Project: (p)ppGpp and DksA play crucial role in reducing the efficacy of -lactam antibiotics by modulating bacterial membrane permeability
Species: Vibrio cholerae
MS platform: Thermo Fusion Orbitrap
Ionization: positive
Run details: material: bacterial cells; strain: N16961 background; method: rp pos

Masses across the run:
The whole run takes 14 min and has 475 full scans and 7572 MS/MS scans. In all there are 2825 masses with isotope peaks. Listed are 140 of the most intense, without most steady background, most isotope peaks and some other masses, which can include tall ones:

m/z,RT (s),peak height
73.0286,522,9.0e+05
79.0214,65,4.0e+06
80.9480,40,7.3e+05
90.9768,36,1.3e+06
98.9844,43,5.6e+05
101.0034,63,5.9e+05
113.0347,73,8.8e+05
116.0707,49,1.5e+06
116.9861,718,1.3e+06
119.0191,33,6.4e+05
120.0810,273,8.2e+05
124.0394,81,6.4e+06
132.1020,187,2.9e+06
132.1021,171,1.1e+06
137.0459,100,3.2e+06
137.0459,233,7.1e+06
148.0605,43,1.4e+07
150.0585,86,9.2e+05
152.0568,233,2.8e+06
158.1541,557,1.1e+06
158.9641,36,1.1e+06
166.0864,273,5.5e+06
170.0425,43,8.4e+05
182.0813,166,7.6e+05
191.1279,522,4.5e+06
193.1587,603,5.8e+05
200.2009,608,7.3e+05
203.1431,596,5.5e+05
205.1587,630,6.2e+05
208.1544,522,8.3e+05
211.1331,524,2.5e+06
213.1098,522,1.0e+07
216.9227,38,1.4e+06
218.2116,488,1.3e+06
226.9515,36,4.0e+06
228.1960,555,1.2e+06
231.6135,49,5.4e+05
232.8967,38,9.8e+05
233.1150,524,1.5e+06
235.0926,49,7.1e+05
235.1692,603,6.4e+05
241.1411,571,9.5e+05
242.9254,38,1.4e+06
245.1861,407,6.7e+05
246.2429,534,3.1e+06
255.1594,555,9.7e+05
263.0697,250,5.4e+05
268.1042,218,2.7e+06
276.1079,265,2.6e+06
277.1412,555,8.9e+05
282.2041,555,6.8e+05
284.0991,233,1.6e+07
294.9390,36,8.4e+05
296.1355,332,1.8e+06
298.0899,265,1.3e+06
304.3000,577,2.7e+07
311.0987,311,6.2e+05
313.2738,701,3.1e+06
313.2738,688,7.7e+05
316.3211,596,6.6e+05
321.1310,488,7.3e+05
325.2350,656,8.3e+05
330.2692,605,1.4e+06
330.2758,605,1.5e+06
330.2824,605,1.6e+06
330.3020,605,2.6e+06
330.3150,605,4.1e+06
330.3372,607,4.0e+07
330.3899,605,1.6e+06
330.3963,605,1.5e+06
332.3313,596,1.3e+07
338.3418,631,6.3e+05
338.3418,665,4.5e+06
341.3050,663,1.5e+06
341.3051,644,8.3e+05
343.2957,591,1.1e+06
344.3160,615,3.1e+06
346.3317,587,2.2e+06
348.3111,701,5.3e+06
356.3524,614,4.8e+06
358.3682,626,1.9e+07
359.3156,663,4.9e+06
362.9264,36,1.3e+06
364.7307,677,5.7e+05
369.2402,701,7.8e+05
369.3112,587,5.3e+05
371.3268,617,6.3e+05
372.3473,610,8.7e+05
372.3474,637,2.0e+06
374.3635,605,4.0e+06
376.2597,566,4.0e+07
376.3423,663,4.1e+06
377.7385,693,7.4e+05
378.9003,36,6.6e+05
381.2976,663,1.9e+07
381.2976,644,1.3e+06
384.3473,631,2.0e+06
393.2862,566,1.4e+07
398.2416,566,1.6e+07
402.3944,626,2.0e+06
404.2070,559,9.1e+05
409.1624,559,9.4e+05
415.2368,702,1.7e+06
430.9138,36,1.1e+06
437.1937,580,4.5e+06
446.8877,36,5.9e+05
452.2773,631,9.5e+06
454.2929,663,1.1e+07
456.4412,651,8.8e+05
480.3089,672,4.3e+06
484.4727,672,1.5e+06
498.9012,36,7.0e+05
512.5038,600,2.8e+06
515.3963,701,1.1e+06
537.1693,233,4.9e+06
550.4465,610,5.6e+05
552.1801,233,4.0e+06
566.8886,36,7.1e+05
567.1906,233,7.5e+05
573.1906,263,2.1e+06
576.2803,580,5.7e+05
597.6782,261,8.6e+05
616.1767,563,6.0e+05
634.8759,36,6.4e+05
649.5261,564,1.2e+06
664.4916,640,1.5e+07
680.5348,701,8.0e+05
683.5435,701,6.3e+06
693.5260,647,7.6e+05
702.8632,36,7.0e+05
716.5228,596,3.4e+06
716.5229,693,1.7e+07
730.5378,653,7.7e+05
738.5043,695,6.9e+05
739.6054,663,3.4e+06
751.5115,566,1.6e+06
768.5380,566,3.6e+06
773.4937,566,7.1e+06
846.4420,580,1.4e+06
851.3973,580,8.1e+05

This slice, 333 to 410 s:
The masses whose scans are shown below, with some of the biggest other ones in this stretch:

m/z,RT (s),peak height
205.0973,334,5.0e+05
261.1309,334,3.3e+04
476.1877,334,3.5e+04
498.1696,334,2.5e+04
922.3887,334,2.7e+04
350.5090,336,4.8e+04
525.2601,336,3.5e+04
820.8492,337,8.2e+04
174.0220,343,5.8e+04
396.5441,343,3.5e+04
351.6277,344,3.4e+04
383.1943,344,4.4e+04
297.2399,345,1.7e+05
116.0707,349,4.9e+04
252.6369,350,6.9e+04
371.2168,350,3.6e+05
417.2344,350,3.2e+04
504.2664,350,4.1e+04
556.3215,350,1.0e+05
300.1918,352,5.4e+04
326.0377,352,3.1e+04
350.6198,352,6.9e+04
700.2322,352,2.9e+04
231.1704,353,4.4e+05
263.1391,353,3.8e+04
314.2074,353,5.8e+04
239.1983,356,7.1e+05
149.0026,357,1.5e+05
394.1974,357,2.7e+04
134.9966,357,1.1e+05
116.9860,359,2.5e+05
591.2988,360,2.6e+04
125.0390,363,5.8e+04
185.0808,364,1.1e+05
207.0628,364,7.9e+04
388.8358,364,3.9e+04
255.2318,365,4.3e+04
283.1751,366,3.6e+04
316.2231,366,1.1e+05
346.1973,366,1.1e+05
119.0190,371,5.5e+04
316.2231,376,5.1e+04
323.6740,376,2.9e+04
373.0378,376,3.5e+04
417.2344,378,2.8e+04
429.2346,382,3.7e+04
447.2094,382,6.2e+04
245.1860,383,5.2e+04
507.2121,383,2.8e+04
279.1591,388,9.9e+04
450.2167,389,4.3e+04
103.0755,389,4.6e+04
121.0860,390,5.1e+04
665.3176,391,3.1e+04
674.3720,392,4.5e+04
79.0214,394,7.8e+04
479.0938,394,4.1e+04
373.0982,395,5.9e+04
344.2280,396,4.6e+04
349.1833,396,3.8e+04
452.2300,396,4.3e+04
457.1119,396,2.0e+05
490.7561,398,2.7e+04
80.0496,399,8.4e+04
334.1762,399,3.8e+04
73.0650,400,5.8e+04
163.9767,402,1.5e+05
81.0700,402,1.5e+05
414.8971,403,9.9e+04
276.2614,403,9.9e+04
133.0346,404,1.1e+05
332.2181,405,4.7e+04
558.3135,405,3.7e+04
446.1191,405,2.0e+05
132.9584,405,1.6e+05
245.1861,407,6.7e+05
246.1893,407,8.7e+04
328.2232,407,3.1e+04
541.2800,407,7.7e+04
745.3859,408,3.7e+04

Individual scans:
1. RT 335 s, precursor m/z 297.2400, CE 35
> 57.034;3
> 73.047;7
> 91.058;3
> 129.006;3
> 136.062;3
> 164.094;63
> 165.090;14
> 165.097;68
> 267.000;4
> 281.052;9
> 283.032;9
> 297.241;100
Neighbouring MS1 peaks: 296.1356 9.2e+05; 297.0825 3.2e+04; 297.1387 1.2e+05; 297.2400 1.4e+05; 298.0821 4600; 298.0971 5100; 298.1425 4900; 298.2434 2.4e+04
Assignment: Likely siloxane background ion. A better scan would help confirm this. Confidence 0.93. The spectrum may be mixed.

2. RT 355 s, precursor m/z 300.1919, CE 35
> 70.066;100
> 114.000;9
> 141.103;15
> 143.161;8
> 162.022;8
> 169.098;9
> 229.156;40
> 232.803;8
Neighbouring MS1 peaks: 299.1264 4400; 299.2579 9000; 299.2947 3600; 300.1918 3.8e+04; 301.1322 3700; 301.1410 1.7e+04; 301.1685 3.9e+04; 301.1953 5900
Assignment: C14H26N3O4+; most likely C14H25N3O4 as [M+H]+. No structure assigned. Confidence 0.96.
Ranked candidates for C14H25N3O4 [M+H]+: Ala-Pro-Ile, CCC(C)C(NC(=O)C1CCCN1C(=O)C(C)N)C(=O)O (0.48); Ala-Pro-Leu, CC(C)CC(NC(=O)C1CCCN1C(=O)C(C)N)C(=O)O (0.12); none of these (0.40)
Assigned peaks: m/z 229.156 C11H21N2O3+; m/z 169.098 C8H13N2O2+; m/z 141.103 C7H13N2O+; m/z 70.066 C4H8N+

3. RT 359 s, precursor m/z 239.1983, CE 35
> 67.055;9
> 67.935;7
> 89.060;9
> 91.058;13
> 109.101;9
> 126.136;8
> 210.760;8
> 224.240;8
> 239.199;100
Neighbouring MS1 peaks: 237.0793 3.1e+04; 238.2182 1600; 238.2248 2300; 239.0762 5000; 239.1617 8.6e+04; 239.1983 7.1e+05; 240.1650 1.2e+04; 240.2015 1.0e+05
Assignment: Likely siloxane background ion. A better scan would help confirm this. Confidence 0.93.

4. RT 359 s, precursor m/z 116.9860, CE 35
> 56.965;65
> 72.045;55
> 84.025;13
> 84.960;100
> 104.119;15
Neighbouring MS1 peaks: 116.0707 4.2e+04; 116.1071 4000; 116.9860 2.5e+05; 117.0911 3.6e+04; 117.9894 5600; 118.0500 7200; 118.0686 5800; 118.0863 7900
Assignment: Likely inorganic or metal-containing ion. Confidence 0.80.

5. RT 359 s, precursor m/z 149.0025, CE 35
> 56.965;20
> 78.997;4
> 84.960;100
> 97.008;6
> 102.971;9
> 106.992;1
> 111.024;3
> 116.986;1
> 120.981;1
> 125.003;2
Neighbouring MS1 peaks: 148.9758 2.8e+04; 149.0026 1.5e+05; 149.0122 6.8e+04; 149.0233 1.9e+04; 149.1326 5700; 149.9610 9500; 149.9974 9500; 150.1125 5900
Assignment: Reads as calcium adduct ion (CaC5H5N2O+). Confidence 0.70.

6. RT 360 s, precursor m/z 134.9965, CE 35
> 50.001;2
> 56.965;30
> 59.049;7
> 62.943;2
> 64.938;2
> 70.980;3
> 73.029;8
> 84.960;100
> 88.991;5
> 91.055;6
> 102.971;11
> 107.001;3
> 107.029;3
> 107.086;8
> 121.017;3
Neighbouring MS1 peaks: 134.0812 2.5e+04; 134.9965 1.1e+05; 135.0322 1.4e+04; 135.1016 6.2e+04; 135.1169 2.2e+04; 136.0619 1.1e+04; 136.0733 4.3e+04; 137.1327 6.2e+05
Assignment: Reads as calcium adduct ion (CaC2H7O4+). Confidence 0.78. The spectrum may be mixed.

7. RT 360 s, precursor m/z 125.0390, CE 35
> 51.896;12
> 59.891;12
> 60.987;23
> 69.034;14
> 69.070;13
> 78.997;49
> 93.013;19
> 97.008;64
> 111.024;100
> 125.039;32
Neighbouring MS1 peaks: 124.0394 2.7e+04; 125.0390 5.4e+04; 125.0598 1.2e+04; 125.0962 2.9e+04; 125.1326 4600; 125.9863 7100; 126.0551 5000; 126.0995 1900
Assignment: Reads as aluminium adduct ion (AlC2H10O4+). Confidence 0.86.

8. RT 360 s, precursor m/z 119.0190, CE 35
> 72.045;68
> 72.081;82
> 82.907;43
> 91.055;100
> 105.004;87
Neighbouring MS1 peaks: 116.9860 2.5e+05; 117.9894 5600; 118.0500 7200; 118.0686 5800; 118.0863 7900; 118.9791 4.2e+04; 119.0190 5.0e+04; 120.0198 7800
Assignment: Reads as magnesium adduct ion (MgC2H7O4+). A better scan would help confirm this. Confidence 0.73. The spectrum may be mixed.

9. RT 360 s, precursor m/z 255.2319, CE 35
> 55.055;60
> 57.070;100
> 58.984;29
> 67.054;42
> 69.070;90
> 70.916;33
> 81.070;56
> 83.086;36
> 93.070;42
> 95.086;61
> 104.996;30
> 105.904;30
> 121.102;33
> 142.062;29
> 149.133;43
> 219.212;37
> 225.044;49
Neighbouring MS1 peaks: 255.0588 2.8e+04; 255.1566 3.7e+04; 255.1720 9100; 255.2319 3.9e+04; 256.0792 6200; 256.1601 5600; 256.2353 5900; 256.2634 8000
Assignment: C16H31O2+; most likely C16H30O2 as [M+H]+. No structure assigned. Confidence 0.80. The spectrum may be mixed.
Assigned peaks: m/z 219.212 C16H27+; m/z 121.102 C9H13+; m/z 95.086 C7H11+; m/z 93.070 C7H9+; m/z 83.086 C6H11+; m/z 81.070 C6H9+; m/z 69.070 C5H9+; m/z 67.054 C5H7+; m/z 57.070 C4H9+; m/z 55.055 C4H7+

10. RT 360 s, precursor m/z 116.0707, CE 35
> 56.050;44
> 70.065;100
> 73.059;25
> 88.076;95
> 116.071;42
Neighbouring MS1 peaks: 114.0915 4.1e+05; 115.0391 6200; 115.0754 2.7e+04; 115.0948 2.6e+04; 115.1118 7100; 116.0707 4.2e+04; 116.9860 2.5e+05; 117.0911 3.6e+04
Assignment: C5H10NO2+; most likely C5H9NO2 as [M+H]+. No structure assigned. Confidence 0.71. Class: Carboxylic acids and derivatives.
Assigned peaks: m/z 116.071 C5H10NO2+ (precursor); m/z 88.076 C4H10NO+; m/z 70.065 C4H8N+; m/z 56.050 C3H6N+

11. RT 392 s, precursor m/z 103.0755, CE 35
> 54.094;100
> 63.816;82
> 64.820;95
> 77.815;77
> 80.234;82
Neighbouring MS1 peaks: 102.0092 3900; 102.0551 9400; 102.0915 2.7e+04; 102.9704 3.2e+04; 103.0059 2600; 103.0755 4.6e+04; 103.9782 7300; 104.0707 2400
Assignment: Ion formula C5H11O2+; adduct and structure open. A better scan would help confirm this. Some main peaks are unassigned, so the spectrum may be mixed.

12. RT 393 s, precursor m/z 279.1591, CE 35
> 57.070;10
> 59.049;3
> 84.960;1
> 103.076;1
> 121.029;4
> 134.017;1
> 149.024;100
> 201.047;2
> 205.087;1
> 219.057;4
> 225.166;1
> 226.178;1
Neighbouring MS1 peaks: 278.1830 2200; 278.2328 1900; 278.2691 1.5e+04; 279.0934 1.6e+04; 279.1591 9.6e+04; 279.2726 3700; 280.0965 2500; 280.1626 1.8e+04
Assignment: Likely Dibutyl phthalate, CCCCOC(=O)c1ccccc1C(=O)OCCCC or a close isomer (C16H22O4, [M+H]+). Confidence 0.82. Class: Benzene and substituted derivatives.
Assigned peaks: m/z 149.024 C8H5O3+; m/z 121.029 C7H5O2+; m/z 57.070 C4H9+

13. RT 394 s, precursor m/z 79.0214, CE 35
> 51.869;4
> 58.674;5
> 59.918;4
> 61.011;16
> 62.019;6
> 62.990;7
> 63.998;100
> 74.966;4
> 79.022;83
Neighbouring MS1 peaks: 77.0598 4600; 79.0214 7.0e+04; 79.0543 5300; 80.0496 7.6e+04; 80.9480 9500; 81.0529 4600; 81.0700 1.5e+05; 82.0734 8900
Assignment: Likely Dimethyl sulfoxide, C[S+](C)[O-] or a close isomer (C2H6OS, [M+H]+). Confidence 0.78.
Ranked candidates for C2H6OS [M+H]+: Dimethyl sulfoxide, C[S+](C)[O-] (0.46); none of these (0.54)
Assigned peaks: m/z 79.022 C2H7OS+ (precursor); m/z 62.990 CH3OS+; m/z 61.011 C2H5S+

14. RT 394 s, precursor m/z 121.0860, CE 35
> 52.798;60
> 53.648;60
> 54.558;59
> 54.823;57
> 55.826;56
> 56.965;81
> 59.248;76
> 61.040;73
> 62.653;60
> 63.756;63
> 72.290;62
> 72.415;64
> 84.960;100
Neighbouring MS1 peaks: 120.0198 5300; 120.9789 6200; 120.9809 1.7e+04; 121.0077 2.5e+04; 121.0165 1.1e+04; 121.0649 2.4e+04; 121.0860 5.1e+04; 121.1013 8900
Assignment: Ion formula C5H13O3+; adduct and structure open. A better scan would help confirm this. Some main peaks are unassigned, so the spectrum may be mixed. The spectrum may be mixed.

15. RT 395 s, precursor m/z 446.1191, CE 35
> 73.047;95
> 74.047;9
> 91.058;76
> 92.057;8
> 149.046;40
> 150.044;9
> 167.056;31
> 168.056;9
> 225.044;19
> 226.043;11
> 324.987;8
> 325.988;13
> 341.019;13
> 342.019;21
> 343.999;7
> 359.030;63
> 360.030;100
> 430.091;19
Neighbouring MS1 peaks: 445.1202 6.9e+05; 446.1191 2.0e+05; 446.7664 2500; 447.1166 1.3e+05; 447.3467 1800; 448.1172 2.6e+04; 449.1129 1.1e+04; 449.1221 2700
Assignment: Likely siloxane background ion. Confidence 0.95.

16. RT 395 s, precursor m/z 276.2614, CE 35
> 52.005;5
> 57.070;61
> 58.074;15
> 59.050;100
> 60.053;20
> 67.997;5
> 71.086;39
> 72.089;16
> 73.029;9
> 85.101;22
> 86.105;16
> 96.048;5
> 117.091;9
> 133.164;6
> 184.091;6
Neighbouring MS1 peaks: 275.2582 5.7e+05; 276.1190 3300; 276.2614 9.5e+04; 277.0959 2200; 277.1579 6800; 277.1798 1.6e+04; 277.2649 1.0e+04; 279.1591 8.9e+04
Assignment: C16H35O3+; most likely C16H34O3 as [M+H]+. No structure assigned. What was isolated is the M+1 isotope of that ion. Confidence 0.92.

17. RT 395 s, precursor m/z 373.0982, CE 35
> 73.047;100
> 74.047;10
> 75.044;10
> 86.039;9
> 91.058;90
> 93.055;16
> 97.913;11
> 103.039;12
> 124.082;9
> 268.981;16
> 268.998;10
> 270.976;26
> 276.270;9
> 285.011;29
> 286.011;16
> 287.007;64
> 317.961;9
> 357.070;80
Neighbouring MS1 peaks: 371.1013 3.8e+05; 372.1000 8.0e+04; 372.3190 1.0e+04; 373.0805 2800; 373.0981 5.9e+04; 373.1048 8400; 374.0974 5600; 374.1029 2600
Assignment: Likely siloxane background ion. Confidence 0.95.

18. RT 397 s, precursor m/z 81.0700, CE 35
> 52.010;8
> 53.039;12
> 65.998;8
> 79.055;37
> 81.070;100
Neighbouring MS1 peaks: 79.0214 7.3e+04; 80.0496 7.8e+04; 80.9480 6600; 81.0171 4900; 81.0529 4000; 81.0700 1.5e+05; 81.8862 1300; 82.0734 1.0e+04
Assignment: Tentative composition C6H9+. May be an in-source fragment.

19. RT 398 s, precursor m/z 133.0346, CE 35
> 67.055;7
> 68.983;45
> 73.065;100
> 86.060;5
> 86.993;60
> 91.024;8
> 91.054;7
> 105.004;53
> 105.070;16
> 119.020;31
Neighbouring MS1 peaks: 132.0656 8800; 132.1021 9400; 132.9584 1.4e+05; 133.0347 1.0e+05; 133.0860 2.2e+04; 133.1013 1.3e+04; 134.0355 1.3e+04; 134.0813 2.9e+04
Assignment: Reads as magnesium adduct ion (MgC3H9O4+). Confidence 0.97. The spectrum may be mixed.

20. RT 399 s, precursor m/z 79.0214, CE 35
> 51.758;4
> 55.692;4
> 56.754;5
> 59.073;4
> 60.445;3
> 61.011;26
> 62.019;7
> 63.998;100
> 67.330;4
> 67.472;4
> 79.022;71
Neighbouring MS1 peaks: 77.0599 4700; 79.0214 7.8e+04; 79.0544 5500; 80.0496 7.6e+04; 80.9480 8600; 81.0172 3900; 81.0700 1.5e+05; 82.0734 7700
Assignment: Dimethyl sulfoxide, C[S+](C)[O-]; C2H6OS, [M+H]+. No standard was run. Confidence 0.90.
Ranked candidates for C2H6OS [M+H]+: Dimethyl sulfoxide, C[S+](C)[O-] (0.90); none of these (0.10)
Assigned peaks: m/z 79.022 C2H7OS+ (precursor); m/z 61.011 C2H5S+

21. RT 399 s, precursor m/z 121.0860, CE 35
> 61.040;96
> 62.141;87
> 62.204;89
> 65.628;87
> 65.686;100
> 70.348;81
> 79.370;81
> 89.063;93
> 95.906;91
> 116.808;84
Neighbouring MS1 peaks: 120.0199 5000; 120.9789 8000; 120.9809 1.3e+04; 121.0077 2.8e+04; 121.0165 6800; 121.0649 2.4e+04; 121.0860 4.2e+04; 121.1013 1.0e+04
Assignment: Tentative composition C5H13O3+. Some main peaks are unassigned, so the spectrum may be mixed. The spectrum may be mixed.

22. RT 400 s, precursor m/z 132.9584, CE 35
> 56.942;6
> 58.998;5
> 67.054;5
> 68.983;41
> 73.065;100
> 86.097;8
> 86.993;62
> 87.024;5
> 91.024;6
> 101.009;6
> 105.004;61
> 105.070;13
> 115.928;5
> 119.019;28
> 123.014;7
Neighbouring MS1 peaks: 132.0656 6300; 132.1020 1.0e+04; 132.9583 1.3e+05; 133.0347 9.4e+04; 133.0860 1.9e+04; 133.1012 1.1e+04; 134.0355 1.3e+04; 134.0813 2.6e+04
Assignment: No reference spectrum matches. No formula scored well.

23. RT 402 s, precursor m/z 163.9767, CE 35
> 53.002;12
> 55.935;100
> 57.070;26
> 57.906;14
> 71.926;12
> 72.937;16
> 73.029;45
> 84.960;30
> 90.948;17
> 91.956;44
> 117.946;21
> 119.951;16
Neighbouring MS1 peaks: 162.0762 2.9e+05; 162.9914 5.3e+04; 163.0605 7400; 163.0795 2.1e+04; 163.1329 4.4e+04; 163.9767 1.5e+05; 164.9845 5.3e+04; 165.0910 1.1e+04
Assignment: Likely inorganic or metal-containing ion. Confidence 0.80.

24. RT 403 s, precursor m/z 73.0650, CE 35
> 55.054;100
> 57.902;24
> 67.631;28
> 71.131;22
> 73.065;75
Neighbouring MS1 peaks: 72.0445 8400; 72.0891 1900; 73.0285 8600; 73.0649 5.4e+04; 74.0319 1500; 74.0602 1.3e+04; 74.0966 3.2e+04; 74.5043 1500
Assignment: Ion formula C4H9O+; adduct and structure open. Confidence 0.99.
Ranked candidates for C4H8O [M+H]+: 2-methylpropanal, CC(C)C=O (0.14); Butanone, CCC(C)=O (0.07); none of these (0.79)
Assigned peaks: m/z 73.065 C4H9O+ (precursor); m/z 55.054 C4H7+

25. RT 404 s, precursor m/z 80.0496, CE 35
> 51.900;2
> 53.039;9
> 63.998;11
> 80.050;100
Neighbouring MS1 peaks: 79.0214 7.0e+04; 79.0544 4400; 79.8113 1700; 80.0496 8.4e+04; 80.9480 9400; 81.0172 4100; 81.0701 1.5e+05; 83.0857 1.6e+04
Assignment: Tentative composition C5H6N+.

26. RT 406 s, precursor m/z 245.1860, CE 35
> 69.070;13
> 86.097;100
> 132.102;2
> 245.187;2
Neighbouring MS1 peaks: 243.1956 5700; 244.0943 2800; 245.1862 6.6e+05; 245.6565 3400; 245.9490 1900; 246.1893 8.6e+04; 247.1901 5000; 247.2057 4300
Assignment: C12H25N2O3+; most likely C12H24N2O3 as [M+H]+. No structure assigned. Confidence 1.00.
Ranked candidates for C12H24N2O3 [M+H]+: Isoleucylisoleucine, CCC(C)C(N)C(=O)NC(C(=O)O)C(C)CC (0.06); Leucylleucine, CC(C)CC(N)C(=O)NC(CC(C)C)C(=O)O (0.05); H-Leu-Ile-OH, CCC(C)C(NC(=O)C(N)CC(C)C)C(=O)O (0.05); H-Ile-Leu-OH, CCC(C)C(N)C(=O)NC(CC(C)C)C(=O)O (0.04); none of these (0.80)
Assigned peaks: m/z 245.187 C12H25N2O3+ (precursor); m/z 86.097 C5H12N+; m/z 69.070 C5H9+

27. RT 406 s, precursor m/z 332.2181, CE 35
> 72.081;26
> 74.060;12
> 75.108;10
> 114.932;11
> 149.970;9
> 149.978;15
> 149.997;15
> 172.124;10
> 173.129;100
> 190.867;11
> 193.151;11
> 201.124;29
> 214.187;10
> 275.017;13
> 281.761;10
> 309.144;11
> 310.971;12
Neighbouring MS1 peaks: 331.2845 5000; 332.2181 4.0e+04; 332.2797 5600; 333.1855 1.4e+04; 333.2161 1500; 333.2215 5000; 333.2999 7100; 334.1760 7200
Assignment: Tentative composition C15H30N3O5+. Confidence 0.77.
Ranked candidates for C15H29N3O5 [M+H]+: Thr-Val-Leu, CC(C)CC(NC(=O)C(NC(=O)C(N)C(C)O)C(C)C)C(=O)O (0.13); Ser-Ile-Ile, CCC(C)C(NC(=O)C(NC(=O)C(N)CO)C(C)CC)C(=O)O (0.08); Thr-Val-Ile, CCC(C)C(NC(=O)C(NC(=O)C(N)C(C)O)C(C)C)C(=O)O (0.04); none of these (0.75)
Assigned peaks: m/z 201.124 C9H17N2O3+; m/z 173.129 C8H17N2O2+; m/z 74.060 C3H8NO+; m/z 72.081 C4H10N+

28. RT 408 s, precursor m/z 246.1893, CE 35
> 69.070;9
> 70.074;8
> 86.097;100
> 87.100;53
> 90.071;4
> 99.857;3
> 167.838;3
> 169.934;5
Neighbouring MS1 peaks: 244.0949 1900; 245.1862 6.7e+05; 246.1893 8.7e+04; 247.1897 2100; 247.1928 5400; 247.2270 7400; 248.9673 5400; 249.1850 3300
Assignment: C12H25N2O3+; most likely C12H24N2O3 as [M+H]+. No structure assigned. What was isolated is the M+1 isotope of that ion. Confidence 0.89.

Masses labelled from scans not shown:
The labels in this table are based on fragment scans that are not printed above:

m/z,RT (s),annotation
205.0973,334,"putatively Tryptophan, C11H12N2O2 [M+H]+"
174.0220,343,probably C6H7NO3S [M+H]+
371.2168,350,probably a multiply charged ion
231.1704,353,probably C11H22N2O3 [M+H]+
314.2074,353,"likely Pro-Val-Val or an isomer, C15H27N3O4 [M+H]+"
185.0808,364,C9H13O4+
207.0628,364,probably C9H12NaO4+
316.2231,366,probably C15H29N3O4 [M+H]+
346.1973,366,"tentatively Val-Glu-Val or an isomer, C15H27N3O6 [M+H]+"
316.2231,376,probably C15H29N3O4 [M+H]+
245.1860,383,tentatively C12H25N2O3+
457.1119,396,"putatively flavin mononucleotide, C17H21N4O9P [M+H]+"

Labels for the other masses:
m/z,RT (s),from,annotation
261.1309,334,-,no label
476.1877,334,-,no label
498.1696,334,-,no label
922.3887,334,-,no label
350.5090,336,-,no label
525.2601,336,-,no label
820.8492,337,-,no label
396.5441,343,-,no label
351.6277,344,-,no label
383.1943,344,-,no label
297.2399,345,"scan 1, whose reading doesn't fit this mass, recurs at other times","no label (perhaps background, or a peak's tail)"
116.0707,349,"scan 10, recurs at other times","probably C5H9NO2 [M+H]+ (perhaps background, or a peak's tail)"
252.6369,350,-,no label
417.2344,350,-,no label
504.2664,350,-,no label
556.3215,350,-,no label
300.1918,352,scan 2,probably C14H25N3O4 [M+H]+
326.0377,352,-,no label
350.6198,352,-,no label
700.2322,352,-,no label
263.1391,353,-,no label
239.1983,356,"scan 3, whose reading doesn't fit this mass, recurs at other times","no label (perhaps background, or a peak's tail)"
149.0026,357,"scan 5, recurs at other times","probably a calcium adduct ion (perhaps background, or a peak's tail)"
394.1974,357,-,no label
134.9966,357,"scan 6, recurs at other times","probably a calcium adduct ion (perhaps background, or a peak's tail)"
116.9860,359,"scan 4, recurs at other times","probably an inorganic or metal-containing ion (perhaps background, or a peak's tail)"
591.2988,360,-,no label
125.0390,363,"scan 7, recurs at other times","probably an aluminium adduct ion (perhaps background, or a peak's tail)"
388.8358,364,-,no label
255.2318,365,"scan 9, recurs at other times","probably C16H30O2 [M+H]+ (the spectrum may be mixed) (perhaps background, or a peak's tail)"
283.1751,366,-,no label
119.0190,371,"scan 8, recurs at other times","probably a magnesium adduct ion (perhaps background, or a peak's tail)"
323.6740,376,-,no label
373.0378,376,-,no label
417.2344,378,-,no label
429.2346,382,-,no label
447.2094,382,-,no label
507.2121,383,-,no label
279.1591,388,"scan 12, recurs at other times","likely Dibutyl phthalate or an isomer, C16H22O4 [M+H]+, usually a lab contaminant (perhaps background, or a peak's tail)"
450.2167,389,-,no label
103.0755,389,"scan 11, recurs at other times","probably C5H11O2+ (the spectrum may be mixed) (perhaps background, or a peak's tail)"
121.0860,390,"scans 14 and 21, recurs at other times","probably C5H13O3+ (the spectrum may be mixed) (perhaps background, or a peak's tail)"
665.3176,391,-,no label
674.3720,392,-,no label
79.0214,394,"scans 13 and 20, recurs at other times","likely Dimethyl sulfoxide or an isomer, C2H6OS [M+H]+, usually a lab contaminant (perhaps background, or a peak's tail)"
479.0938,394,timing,probably [M+Na]+ of the molecule that gives 457.1119 (putatively flavin mononucleotide)
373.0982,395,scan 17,probably a siloxane background ion
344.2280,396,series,"likely a PEG-type polymer or detergent, in a series with steps of C2H4O"
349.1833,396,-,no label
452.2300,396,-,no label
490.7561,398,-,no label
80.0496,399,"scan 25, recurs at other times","tentatively C5H6N+ (perhaps background, or a peak's tail)"
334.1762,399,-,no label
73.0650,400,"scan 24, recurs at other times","C4H9O+ (perhaps background, or a peak's tail)"
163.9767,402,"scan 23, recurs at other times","probably an inorganic or metal-containing ion (perhaps background, or a peak's tail)"
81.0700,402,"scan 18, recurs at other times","tentatively C6H9+ (perhaps background, or a peak's tail)"
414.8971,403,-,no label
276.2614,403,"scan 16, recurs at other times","perhaps an isotope peak of C16H35O3+ (perhaps background, or a peak's tail)"
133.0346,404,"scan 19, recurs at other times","probably a magnesium adduct ion (perhaps background, or a peak's tail)"
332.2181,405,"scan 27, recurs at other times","tentatively C15H30N3O5+ (perhaps background, or a peak's tail)"
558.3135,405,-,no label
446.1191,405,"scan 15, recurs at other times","probably a siloxane background ion (perhaps background, or a peak's tail)"
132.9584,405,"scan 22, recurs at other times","no label (perhaps background, or a peak's tail)"
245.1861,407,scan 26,probably C12H24N2O3 [M+H]+
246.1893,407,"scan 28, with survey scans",probably an isotope peak of 245.1861
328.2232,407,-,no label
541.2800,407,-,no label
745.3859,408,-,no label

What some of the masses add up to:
- At 396 s, 2 masses probably come from one molecule, putatively flavin mononucleotide (C17H21N4O9P): 457.1119 [M+H]+ and 479.0938 [M+Na]+.